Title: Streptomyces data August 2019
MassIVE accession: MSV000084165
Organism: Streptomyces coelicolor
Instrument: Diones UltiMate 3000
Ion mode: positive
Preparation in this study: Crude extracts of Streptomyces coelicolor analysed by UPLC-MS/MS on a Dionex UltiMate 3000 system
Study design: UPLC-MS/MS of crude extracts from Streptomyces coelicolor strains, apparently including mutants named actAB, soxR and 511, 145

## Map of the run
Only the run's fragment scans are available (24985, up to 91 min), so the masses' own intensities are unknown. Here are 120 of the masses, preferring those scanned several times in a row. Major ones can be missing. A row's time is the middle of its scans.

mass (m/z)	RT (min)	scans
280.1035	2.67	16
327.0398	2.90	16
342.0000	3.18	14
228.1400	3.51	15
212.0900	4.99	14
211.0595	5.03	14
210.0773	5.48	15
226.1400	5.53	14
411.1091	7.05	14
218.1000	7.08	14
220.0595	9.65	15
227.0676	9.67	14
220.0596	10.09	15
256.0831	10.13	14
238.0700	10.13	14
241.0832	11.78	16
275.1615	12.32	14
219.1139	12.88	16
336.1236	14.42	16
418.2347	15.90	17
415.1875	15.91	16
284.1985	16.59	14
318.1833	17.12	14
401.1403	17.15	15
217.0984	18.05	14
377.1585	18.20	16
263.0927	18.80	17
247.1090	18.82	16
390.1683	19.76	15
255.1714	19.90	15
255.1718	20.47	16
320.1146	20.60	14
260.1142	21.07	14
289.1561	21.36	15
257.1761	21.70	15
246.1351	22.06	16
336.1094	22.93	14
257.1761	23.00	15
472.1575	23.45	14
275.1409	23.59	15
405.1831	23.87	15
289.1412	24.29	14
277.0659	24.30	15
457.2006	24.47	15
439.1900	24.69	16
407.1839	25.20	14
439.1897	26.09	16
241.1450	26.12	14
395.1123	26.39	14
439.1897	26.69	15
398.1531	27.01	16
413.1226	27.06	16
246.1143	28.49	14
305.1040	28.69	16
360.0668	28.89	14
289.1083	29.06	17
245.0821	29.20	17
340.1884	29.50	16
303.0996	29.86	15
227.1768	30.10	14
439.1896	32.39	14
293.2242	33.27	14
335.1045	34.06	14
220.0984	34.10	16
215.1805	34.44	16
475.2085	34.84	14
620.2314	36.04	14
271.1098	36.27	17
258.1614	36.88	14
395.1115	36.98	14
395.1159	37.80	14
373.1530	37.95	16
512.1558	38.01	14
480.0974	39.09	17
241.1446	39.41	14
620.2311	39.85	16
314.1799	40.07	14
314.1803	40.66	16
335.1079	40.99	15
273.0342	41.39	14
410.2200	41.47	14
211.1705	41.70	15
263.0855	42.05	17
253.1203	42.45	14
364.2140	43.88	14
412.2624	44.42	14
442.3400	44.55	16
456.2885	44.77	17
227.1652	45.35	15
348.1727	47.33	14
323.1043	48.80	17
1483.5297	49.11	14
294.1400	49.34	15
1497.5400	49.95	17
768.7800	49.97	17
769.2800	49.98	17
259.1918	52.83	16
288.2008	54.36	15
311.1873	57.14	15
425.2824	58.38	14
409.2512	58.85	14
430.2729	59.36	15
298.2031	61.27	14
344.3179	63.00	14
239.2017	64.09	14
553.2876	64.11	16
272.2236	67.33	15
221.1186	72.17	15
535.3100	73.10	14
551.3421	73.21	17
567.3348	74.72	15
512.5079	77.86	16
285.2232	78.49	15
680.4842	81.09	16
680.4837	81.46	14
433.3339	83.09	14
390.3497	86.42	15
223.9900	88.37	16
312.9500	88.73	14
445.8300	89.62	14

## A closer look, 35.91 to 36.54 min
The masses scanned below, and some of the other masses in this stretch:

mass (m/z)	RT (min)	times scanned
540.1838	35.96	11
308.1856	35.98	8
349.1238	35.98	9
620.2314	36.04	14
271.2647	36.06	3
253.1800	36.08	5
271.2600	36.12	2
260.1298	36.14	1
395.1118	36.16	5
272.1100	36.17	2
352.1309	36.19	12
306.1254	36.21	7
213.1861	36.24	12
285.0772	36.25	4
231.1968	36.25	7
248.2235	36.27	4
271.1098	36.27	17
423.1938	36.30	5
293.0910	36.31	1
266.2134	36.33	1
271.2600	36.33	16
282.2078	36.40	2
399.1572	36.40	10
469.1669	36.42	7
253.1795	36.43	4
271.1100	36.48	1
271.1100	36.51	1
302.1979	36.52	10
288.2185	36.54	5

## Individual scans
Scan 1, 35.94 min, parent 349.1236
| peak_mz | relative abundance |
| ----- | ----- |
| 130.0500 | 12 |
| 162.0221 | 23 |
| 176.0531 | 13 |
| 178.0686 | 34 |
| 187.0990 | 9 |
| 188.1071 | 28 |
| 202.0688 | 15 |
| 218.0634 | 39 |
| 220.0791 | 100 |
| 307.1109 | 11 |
Ion C17H21N2O4S+, likely [M+H]+ of C17H20N2O4S; structure open. (p = 0.92).
Peaks:
m/z 130.0500 C5H8NO3+
m/z 162.0221 C5H8NO3S+
m/z 176.0531 C10H10NS+
m/z 178.0686 C10H12NS+
m/z 188.1071 C12H14NO+
m/z 202.0688 C12H12NS+
m/z 218.0634 C12H12NOS+
m/z 220.0791 C12H14NOS+
m/z 307.1109 C15H19N2O3S+

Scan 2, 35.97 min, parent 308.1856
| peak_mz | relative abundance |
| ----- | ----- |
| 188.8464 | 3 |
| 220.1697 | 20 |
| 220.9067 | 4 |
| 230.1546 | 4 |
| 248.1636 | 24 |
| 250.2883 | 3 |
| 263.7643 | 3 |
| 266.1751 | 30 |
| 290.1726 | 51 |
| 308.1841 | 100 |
Ion C15H27NNaO4+, likely [M+Na]+ of C15H27NO4; structure open. This ion alone may not settle the call. (p = 0.81).
Peaks:
m/z 220.1697 C14H22NO+
m/z 230.1546 C15H20NO+
m/z 248.1636 C13H23NNaO2+
m/z 266.1751 C15H24NO3+
m/z 290.1726 C15H25NNaO3+
m/z 308.1841 C15H27NNaO4+ (precursor)

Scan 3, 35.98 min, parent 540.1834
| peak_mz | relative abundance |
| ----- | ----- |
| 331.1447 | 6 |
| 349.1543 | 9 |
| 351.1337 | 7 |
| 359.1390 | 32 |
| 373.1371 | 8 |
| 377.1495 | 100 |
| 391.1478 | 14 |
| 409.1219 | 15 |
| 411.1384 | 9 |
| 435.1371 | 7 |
Ion C27H30N3O7S+, likely [M+H]+ of C27H29N3O7S; structure open. (p = 0.95).
Peaks:
m/z 331.1447 C21H19N2O2+
m/z 349.1543 C21H21N2O3+
m/z 351.1337 C20H19N2O4+
m/z 359.1390 C22H19N2O3+
m/z 373.1371 C23H21N2OS+
m/z 377.1495 C22H21N2O4+
m/z 391.1478 C23H23N2O2S+
m/z 409.1219 C22H21N2O4S+
m/z 411.1384 C22H23N2O4S+

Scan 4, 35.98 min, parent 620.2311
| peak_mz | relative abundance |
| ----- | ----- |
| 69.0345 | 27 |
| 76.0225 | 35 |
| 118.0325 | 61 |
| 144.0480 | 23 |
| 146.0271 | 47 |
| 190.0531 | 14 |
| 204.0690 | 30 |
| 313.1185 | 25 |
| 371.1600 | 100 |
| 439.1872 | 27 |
Small ions: 69.0345 C4H5O+.

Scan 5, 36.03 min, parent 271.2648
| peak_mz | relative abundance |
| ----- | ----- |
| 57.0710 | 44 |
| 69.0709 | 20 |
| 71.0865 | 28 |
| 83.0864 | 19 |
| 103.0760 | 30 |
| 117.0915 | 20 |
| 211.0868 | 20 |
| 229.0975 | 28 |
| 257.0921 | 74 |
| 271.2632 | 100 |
Ion C17H35O2+, likely [M+H]+ of C17H34O2; structure open. (p = 0.99).
Peaks:
m/z 57.0710 C4H9+
m/z 69.0709 C5H9+
m/z 71.0865 C5H11+
m/z 83.0864 C6H11+
m/z 103.0760 C5H11O2+
m/z 117.0915 C6H13O2+
m/z 271.2632 C17H35O2+ (precursor)

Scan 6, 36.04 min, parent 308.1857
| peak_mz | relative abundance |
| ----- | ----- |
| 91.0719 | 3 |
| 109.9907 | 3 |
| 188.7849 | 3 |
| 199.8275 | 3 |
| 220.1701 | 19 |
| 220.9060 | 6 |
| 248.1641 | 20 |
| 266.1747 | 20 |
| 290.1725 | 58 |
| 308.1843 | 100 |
Ion C15H27NNaO4+, likely [M+Na]+ of C15H27NO4; structure open. This ion alone may not settle the call. (p = 0.81).
Peaks:
m/z 220.1701 C14H22NO+
m/z 290.1725 C15H25NNaO3+
m/z 308.1843 C15H27NNaO4+ (precursor)

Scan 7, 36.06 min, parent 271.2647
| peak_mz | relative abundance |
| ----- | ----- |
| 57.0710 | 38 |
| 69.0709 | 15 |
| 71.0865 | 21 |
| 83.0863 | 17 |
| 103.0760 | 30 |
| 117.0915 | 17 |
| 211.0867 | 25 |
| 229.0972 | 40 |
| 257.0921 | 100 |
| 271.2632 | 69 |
Ion C17H35O2+, likely [M+H]+ of C17H34O2; structure open.

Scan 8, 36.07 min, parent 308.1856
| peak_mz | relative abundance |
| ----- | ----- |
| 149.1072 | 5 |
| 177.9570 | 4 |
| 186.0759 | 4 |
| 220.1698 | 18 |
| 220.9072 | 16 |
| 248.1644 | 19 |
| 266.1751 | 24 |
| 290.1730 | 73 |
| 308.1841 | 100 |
Ion C15H27NNaO4+, likely [M+Na]+ of C15H27NO4; structure open. This ion alone may not settle the call. (p = 0.81).
Peaks:
m/z 186.0759 C8H12NO4+
m/z 220.1698 C14H22NO+
m/z 248.1644 C15H22NO2+
m/z 266.1751 C15H24NO3+
m/z 290.1730 C15H25NNaO3+
m/z 308.1841 C15H27NNaO4+ (precursor)

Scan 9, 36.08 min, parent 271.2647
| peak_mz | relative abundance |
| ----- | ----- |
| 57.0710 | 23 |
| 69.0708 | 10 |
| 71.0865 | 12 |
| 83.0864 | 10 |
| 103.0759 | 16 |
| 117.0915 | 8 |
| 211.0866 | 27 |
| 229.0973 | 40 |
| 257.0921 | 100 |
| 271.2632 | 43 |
Ion C17H35O2+, likely [M+H]+ of C17H34O2; structure open. Some main peaks are unassigned, so the spectrum may be mixed.

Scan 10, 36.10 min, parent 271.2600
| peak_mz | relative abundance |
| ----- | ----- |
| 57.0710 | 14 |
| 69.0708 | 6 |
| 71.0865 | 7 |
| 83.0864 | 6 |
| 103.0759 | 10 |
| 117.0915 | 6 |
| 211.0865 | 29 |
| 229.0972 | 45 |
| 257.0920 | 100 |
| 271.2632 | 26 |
Small ions: 71.0865 C5H11+, 69.0708 C5H9+, 57.0710 C4H9+.

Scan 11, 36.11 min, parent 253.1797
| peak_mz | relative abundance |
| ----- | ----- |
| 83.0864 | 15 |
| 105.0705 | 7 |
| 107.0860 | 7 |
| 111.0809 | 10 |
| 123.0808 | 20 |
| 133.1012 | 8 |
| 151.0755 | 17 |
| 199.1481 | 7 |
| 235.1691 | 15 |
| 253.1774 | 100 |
Ion formula probably C13H26NaO3+. This ion alone may not settle the call. (p = 0.74).
Peaks:
m/z 83.0864 C6H11+
m/z 105.0705 C8H9+
m/z 107.0860 C8H11+
m/z 111.0809 C7H11O+
m/z 123.0808 C8H11O+
m/z 133.1012 C10H13+
m/z 253.1774 C13H26NaO3+ (precursor)

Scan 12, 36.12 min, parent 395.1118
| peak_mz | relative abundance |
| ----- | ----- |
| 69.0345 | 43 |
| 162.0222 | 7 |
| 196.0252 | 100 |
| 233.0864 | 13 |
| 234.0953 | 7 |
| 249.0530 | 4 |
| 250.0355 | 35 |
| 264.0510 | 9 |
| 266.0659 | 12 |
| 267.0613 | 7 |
Ion C18H23N2O4S2+, likely [M+H]+ of C18H22N2O4S2; structure open. (p = 0.85).
Peaks:
m/z 69.0345 C4H5O+
m/z 162.0222 C5H8NO3S+
m/z 196.0252 C9H10NS2+
m/z 233.0864 C13H15NOS+•
m/z 234.0953 C13H16NOS+
m/z 250.0355 C12H12NOS2+
m/z 264.0510 C13H14NOS2+
m/z 267.0613 C12H15N2OS2+

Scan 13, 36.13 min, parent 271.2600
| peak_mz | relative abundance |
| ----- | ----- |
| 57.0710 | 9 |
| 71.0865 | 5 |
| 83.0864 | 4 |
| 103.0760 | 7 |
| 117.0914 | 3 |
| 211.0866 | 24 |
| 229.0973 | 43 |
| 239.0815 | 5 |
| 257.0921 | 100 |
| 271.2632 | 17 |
Small ions: 71.0865 C5H11+, 57.0710 C4H9+.

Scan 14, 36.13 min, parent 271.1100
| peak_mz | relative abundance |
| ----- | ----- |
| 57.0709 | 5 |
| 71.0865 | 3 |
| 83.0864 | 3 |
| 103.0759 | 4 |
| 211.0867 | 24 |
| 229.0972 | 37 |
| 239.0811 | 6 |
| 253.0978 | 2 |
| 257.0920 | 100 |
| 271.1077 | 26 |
Ion C15H15N2O3+, likely [M+H]+ of C15H14N2O3; structure open. (p = 0.99).
Peaks:
m/z 57.0709 C4H9+
m/z 211.0867 C13H11N2O+
m/z 229.0972 C13H13N2O2+
m/z 239.0811 C14H11N2O2+
m/z 257.0920 C14H13N2O3+
m/z 271.1077 C15H15N2O3+ (precursor)
Chance of each structure for C15H14N2O3 [M+H]+:
Sphecoline C, COC(=O)c1cc2c([nH]c3ccccc32)c(C(C)O)n1, p=14%
COC(=O)c1cc2c([nH]c3ccccc32)c(CCO)n1 (in silico), p=4%
not listed, p=82%

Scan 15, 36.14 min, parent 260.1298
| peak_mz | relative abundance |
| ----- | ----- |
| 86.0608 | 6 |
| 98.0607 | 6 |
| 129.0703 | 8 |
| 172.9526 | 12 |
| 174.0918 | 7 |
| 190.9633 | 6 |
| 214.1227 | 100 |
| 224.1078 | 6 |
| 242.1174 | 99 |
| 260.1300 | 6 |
Ion C15H18NO3+, likely [M+H]+ of C15H17NO3; structure open. (p = 0.89).
Peaks:
m/z 86.0608 C4H8NO+
m/z 98.0607 C5H8NO+
m/z 129.0703 C10H9+
m/z 174.0918 C11H12NO+
m/z 214.1227 C14H16NO+
m/z 224.1078 C15H14NO+
m/z 242.1174 C15H16NO2+
m/z 260.1300 C15H18NO3+ (precursor)

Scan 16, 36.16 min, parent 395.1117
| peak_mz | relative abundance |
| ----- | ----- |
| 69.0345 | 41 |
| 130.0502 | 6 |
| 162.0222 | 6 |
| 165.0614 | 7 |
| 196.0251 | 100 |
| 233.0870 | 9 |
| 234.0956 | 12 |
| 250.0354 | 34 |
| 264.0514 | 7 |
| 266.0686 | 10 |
Ion C18H23N2O4S2+, likely [M+H]+ of C18H22N2O4S2; structure open. (p = 0.85).
Peaks:
m/z 69.0345 C4H5O+
m/z 130.0502 C5H8NO3+
m/z 162.0222 C5H8NO3S+
m/z 196.0251 C9H10NS2+
m/z 234.0956 C13H16NOS+
m/z 250.0354 C12H12NOS2+
m/z 264.0514 C13H14NOS2+
m/z 266.0686 C13H16NOS2+

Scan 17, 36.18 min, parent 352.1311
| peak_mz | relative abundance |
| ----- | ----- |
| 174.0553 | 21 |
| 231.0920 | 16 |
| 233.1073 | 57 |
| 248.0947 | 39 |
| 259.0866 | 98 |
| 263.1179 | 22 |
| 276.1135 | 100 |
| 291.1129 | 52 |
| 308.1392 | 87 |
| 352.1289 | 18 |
Composition C19H18N3O4+; not identified further. (p = 0.97).
Peaks:
m/z 174.0553 C10H8NO2+
m/z 231.0920 C16H11N2+
m/z 233.1073 C16H13N2+
m/z 248.0947 C16H12N2O+•
m/z 259.0866 C17H11N2O+
m/z 263.1179 C17H15N2O+
m/z 276.1135 C17H14N3O+
m/z 291.1129 C18H15N2O2+
m/z 308.1392 C18H18N3O2+
m/z 352.1289 C19H18N3O4+ (precursor)

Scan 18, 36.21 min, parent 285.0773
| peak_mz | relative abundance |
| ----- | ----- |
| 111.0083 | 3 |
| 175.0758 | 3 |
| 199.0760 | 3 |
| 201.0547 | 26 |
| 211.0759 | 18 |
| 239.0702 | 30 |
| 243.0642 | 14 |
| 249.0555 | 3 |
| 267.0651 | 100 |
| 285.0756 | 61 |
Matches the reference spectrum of 2-(4,5-dihydroxy-2-methylnaphthalen-1-yl)-6-hydroxypyran-4-one. Formula C16H12O5, ion [M+H]+, structure Cc1cc(O)c2c(O)cccc2c1-c1cc(=O)cc(O)o1. The spectrum does not separate it from Dehydromutactin (Cc1cc(O)c2c(O)cccc2c1-c1cc(O)cc(=O)o1). (Naphthalenes).
Peaks:
m/z 111.0083 C5H3O3+
m/z 199.0760 C13H11O2+
m/z 201.0547 C12H9O3+
m/z 211.0759 C14H11O2+
m/z 239.0702 C15H11O3+
m/z 249.0555 C16H9O3+
m/z 267.0651 C16H11O4+
m/z 285.0756 C16H13O5+ (precursor)

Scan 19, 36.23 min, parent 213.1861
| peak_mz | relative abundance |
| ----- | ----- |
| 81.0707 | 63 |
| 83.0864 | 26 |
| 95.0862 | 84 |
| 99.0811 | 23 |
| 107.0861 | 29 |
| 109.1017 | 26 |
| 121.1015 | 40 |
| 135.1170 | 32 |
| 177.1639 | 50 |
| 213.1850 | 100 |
Composition C13H25O2+; not identified further. (p = 1.00).
Peaks:
m/z 81.0707 C6H9+
m/z 83.0864 C6H11+
m/z 95.0862 C7H11+
m/z 99.0811 C6H11O+
m/z 107.0861 C8H11+
m/z 109.1017 C8H13+
m/z 135.1170 C10H15+
m/z 177.1639 C13H21+
m/z 213.1850 C13H25O2+ (precursor)

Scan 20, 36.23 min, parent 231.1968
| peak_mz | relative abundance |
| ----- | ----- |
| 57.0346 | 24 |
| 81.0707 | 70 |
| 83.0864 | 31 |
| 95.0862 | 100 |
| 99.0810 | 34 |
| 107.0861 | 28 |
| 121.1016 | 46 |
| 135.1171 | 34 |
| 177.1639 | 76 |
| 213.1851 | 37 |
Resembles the [M+H]+ spectrum of 12-Hydroxy lauric acid (O=C(O)CCCCCCCCCCCO, m/z 217.1798); the precursor differs by +CH2. Ion C13H27O3+, neutral C13H26O3. Suggests one more CH2 (methylated form or homolog). The formula is firmer than the structure.
Peaks:
m/z 57.0346 C3H5O+
m/z 81.0707 C6H9+
m/z 83.0864 C6H11+
m/z 95.0862 C7H11+
m/z 99.0810 C6H11O+
m/z 107.0861 C8H11+
m/z 121.1016 C9H13+
m/z 135.1171 C10H15+
m/z 177.1639 C13H21+
m/z 213.1851 C13H25O2+

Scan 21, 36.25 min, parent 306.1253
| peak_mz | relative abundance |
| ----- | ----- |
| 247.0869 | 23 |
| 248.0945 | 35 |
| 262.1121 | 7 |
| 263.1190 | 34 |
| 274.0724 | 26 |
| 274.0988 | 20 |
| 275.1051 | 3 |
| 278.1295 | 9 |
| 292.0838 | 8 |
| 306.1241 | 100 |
Ion C18H16N3O2+, likely [M+H]+ of C18H15N3O2; structure open. (p = 0.77).
Peaks:
m/z 247.0869 C16H11N2O+
m/z 248.0945 C16H12N2O+•
m/z 262.1121 C17H14N2O+•
m/z 263.1190 C17H15N2O+
m/z 274.0988 C17H12N3O+
m/z 278.1295 C17H16N3O+
m/z 306.1241 C18H16N3O2+ (precursor)

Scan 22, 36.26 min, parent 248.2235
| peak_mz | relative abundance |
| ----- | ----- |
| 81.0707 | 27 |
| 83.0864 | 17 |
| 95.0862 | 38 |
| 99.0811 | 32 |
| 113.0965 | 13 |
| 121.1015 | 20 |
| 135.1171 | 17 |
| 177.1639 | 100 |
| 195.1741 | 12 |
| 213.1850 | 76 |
Comes out with scan 20, and together they fit one molecule, C13H26O3, as [M+H]+ there and [M+NH4]+ here. So this ion is probably C13H30NO3+.
Peaks:
m/z 81.0707 C6H9+
m/z 83.0864 C6H11+
m/z 95.0862 C7H11+
m/z 99.0811 C6H11O+
m/z 113.0965 C7H13O+
m/z 121.1015 C9H13+
m/z 135.1171 C10H15+
m/z 177.1639 C13H21+
m/z 195.1741 C13H23O+
m/z 213.1850 C13H25O2+

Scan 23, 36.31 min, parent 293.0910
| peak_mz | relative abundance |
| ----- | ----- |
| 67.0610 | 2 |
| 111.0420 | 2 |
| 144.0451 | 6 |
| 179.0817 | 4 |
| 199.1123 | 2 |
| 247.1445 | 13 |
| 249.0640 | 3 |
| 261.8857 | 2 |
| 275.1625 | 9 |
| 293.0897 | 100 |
Appears at about the same time as scan 14, and together they fit one molecule, C15H14N2O3, as [M+H]+ there and [M+Na]+ here. So this ion is probably C15H14N2NaO3+.

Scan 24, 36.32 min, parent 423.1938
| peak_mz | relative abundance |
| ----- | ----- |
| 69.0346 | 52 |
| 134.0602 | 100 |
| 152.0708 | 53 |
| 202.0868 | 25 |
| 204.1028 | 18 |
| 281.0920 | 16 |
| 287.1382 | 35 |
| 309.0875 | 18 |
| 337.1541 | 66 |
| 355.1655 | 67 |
Ion C24H27N2O5+, likely [M+H]+ of C24H26N2O5; structure open. (p = 0.75).
Peaks:
m/z 69.0346 C4H5O+
m/z 134.0602 C8H8NO+
m/z 152.0708 C8H10NO2+
m/z 202.0868 C12H12NO2+
m/z 204.1028 C12H14NO2+
m/z 281.0920 C16H13N2O3+
m/z 287.1382 C16H19N2O3+
m/z 309.0875 C17H13N2O4+
m/z 337.1541 C20H21N2O3+
m/z 355.1655 C20H23N2O4+

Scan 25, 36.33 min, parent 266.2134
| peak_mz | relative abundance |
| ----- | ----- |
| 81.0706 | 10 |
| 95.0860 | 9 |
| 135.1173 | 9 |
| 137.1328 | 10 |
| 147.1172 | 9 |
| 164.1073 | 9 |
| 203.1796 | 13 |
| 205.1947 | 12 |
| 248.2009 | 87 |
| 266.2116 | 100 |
Composition C16H28NO2+; not identified further. (p = 0.99).
Peaks:
m/z 81.0706 C6H9+
m/z 95.0860 C7H11+
m/z 135.1173 C10H15+
m/z 137.1328 C10H17+
m/z 147.1172 C11H15+
m/z 164.1073 C10H14NO+
m/z 203.1796 C15H23+
m/z 205.1947 C15H25+
m/z 248.2009 C16H26NO+
m/z 266.2116 C16H28NO2+ (precursor)

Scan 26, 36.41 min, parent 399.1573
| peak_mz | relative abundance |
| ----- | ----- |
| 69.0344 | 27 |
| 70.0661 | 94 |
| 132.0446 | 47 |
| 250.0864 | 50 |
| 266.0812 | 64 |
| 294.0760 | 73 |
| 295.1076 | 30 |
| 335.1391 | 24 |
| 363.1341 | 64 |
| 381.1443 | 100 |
Ion C21H23N2O6+, likely [M+H]+ of C21H22N2O6; structure open. (p = 0.94).
Peaks:
m/z 69.0344 C4H5O+
m/z 70.0661 C4H8N+
m/z 132.0446 C8H6NO+
m/z 250.0864 C16H12NO2+
m/z 266.0812 C16H12NO3+
m/z 294.0760 C17H12NO4+
m/z 295.1076 C17H15N2O3+
m/z 335.1391 C20H19N2O3+
m/z 363.1341 C21H19N2O4+
m/z 381.1443 C21H21N2O5+

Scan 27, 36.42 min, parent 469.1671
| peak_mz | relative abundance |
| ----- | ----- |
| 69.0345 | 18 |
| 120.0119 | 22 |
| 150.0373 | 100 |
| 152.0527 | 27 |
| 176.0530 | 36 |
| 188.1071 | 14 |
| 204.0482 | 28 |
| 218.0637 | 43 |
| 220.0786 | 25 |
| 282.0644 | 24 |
Candidate ion formulas, none certain: C21H29N2O8S+ 0.18. Small ions: 69.0345 C4H5O+.

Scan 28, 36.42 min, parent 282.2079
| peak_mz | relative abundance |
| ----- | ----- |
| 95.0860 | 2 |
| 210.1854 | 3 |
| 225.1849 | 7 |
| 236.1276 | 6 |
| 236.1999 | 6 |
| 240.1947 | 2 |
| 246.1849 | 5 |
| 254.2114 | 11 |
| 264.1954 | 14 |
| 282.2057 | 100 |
Ion formula probably C16H28NO3+. (p = 0.73).
Peaks:
m/z 95.0860 C7H11+
m/z 210.1854 C13H24NO+
m/z 225.1849 C14H25O2+
m/z 246.1849 C16H24NO+
m/z 254.2114 C15H28NO2+
m/z 264.1954 C16H26NO2+
m/z 282.2057 C16H28NO3+ (precursor)

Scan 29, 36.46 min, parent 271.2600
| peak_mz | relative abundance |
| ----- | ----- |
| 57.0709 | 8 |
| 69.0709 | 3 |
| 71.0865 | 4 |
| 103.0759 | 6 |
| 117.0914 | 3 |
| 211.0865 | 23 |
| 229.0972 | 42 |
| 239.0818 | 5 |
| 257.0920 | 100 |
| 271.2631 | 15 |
Small ions: 57.0709 C4H9+.

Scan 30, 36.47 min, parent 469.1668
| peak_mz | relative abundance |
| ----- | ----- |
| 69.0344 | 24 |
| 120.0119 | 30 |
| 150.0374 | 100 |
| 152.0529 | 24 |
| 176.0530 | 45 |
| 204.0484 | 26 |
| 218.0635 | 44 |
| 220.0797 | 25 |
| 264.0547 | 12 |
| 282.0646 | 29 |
Candidate ion formulas, none certain: C21H29N2O8S+ 0.18. Small ions: 69.0344 C4H5O+.

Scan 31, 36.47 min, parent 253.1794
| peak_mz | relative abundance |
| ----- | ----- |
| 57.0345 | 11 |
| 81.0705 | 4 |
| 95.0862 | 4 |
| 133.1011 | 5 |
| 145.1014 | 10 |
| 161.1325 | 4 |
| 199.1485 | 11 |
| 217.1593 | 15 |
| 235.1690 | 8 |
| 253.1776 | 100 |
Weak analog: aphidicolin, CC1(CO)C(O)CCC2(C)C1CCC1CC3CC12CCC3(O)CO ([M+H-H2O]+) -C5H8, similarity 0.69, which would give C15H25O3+. Mass differences fit H2O to 235.1690. Small ions: 161.1325 C12H17+, 133.1011 C10H13+, 95.0862 C7H11+, 81.0705 C6H9+, 57.0345 C3H5O+.

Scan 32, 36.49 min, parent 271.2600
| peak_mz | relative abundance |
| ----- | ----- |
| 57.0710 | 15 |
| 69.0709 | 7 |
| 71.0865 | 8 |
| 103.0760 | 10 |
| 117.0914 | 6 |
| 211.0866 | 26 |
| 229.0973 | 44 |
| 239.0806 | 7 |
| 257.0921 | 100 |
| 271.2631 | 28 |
Small ions: 71.0865 C5H11+, 69.0709 C5H9+, 57.0710 C4H9+.

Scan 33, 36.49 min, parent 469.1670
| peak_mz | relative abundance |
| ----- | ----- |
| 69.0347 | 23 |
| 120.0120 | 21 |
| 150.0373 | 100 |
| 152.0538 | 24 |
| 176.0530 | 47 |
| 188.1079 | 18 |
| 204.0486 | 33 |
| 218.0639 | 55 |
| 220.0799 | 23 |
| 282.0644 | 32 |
Candidate ion formulas, none certain: C21H29N2O8S+ 0.15.

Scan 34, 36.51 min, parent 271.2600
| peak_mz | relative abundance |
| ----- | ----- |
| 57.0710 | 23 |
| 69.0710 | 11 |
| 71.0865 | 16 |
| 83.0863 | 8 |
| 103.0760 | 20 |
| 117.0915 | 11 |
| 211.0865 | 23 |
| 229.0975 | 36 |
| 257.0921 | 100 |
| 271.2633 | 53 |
Small ions: 71.0865 C5H11+, 69.0710 C5H9+, 57.0710 C4H9+.

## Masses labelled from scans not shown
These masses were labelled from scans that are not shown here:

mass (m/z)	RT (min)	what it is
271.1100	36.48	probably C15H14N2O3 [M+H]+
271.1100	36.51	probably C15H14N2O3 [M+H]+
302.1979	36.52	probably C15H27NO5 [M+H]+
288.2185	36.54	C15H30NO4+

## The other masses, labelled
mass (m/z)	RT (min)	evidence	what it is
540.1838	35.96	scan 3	probably C27H29N3O7S [M+H]+
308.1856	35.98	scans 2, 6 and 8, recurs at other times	probably C15H27NO4 [M+Na]+ (perhaps background, or a peak's tail)
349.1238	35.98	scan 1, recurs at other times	probably C17H20N2O4S [M+H]+ (perhaps background, or a peak's tail)
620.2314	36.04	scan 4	unknown
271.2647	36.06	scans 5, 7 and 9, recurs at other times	probably C17H34O2 [M+H]+ (perhaps background, or a peak's tail)
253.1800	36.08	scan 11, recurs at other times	tentatively C13H26NaO3+ (perhaps background, or a peak's tail)
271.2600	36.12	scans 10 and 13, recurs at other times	unknown (perhaps background, or a peak's tail)
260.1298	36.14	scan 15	probably C15H17NO3 [M+H]+
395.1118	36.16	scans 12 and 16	probably C18H22N2O4S2 [M+H]+
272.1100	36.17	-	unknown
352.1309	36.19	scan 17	C19H18N3O4+
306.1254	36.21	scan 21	probably C18H15N3O2 [M+H]+
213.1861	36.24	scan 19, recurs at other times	C13H25O2+ (perhaps background, or a peak's tail)
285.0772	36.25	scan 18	putatively 2-(4,5-dihydroxy-2-methylnaphthalen-1-yl)-6-hydroxypyran-4-one or an isomer, C16H12O5 [M+H]+
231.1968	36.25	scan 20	probably C13H26O3 [M+H]+
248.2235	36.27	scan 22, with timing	probably [M+NH4]+ of the molecule that gives 231.1968 (C13H26O3)
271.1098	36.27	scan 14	probably C15H14N2O3 [M+H]+
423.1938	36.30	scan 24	probably C24H26N2O5 [M+H]+
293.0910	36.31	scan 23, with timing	probably [M+Na]+ of the molecule that gives 271.1098 (C15H14N2O3)
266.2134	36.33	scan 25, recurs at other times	C16H28NO2+ (perhaps background, or a peak's tail)
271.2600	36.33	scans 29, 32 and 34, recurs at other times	unknown (perhaps background, or a peak's tail)
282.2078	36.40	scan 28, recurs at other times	tentatively C16H28NO3+ (perhaps background, or a peak's tail)
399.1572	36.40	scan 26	probably C21H22N2O6 [M+H]+
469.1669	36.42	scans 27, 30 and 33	unknown
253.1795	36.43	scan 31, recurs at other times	unknown (perhaps background, or a peak's tail)

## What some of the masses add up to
- At 36.25 min, 2 masses probably come from one molecule, C13H26O3: 231.1968 [M+H]+ and 248.2235 [M+NH4]+.
- At 36.27 min, 2 masses probably come from one molecule, C15H14N2O3: 271.1098 [M+H]+ and 293.0910 [M+Na]+.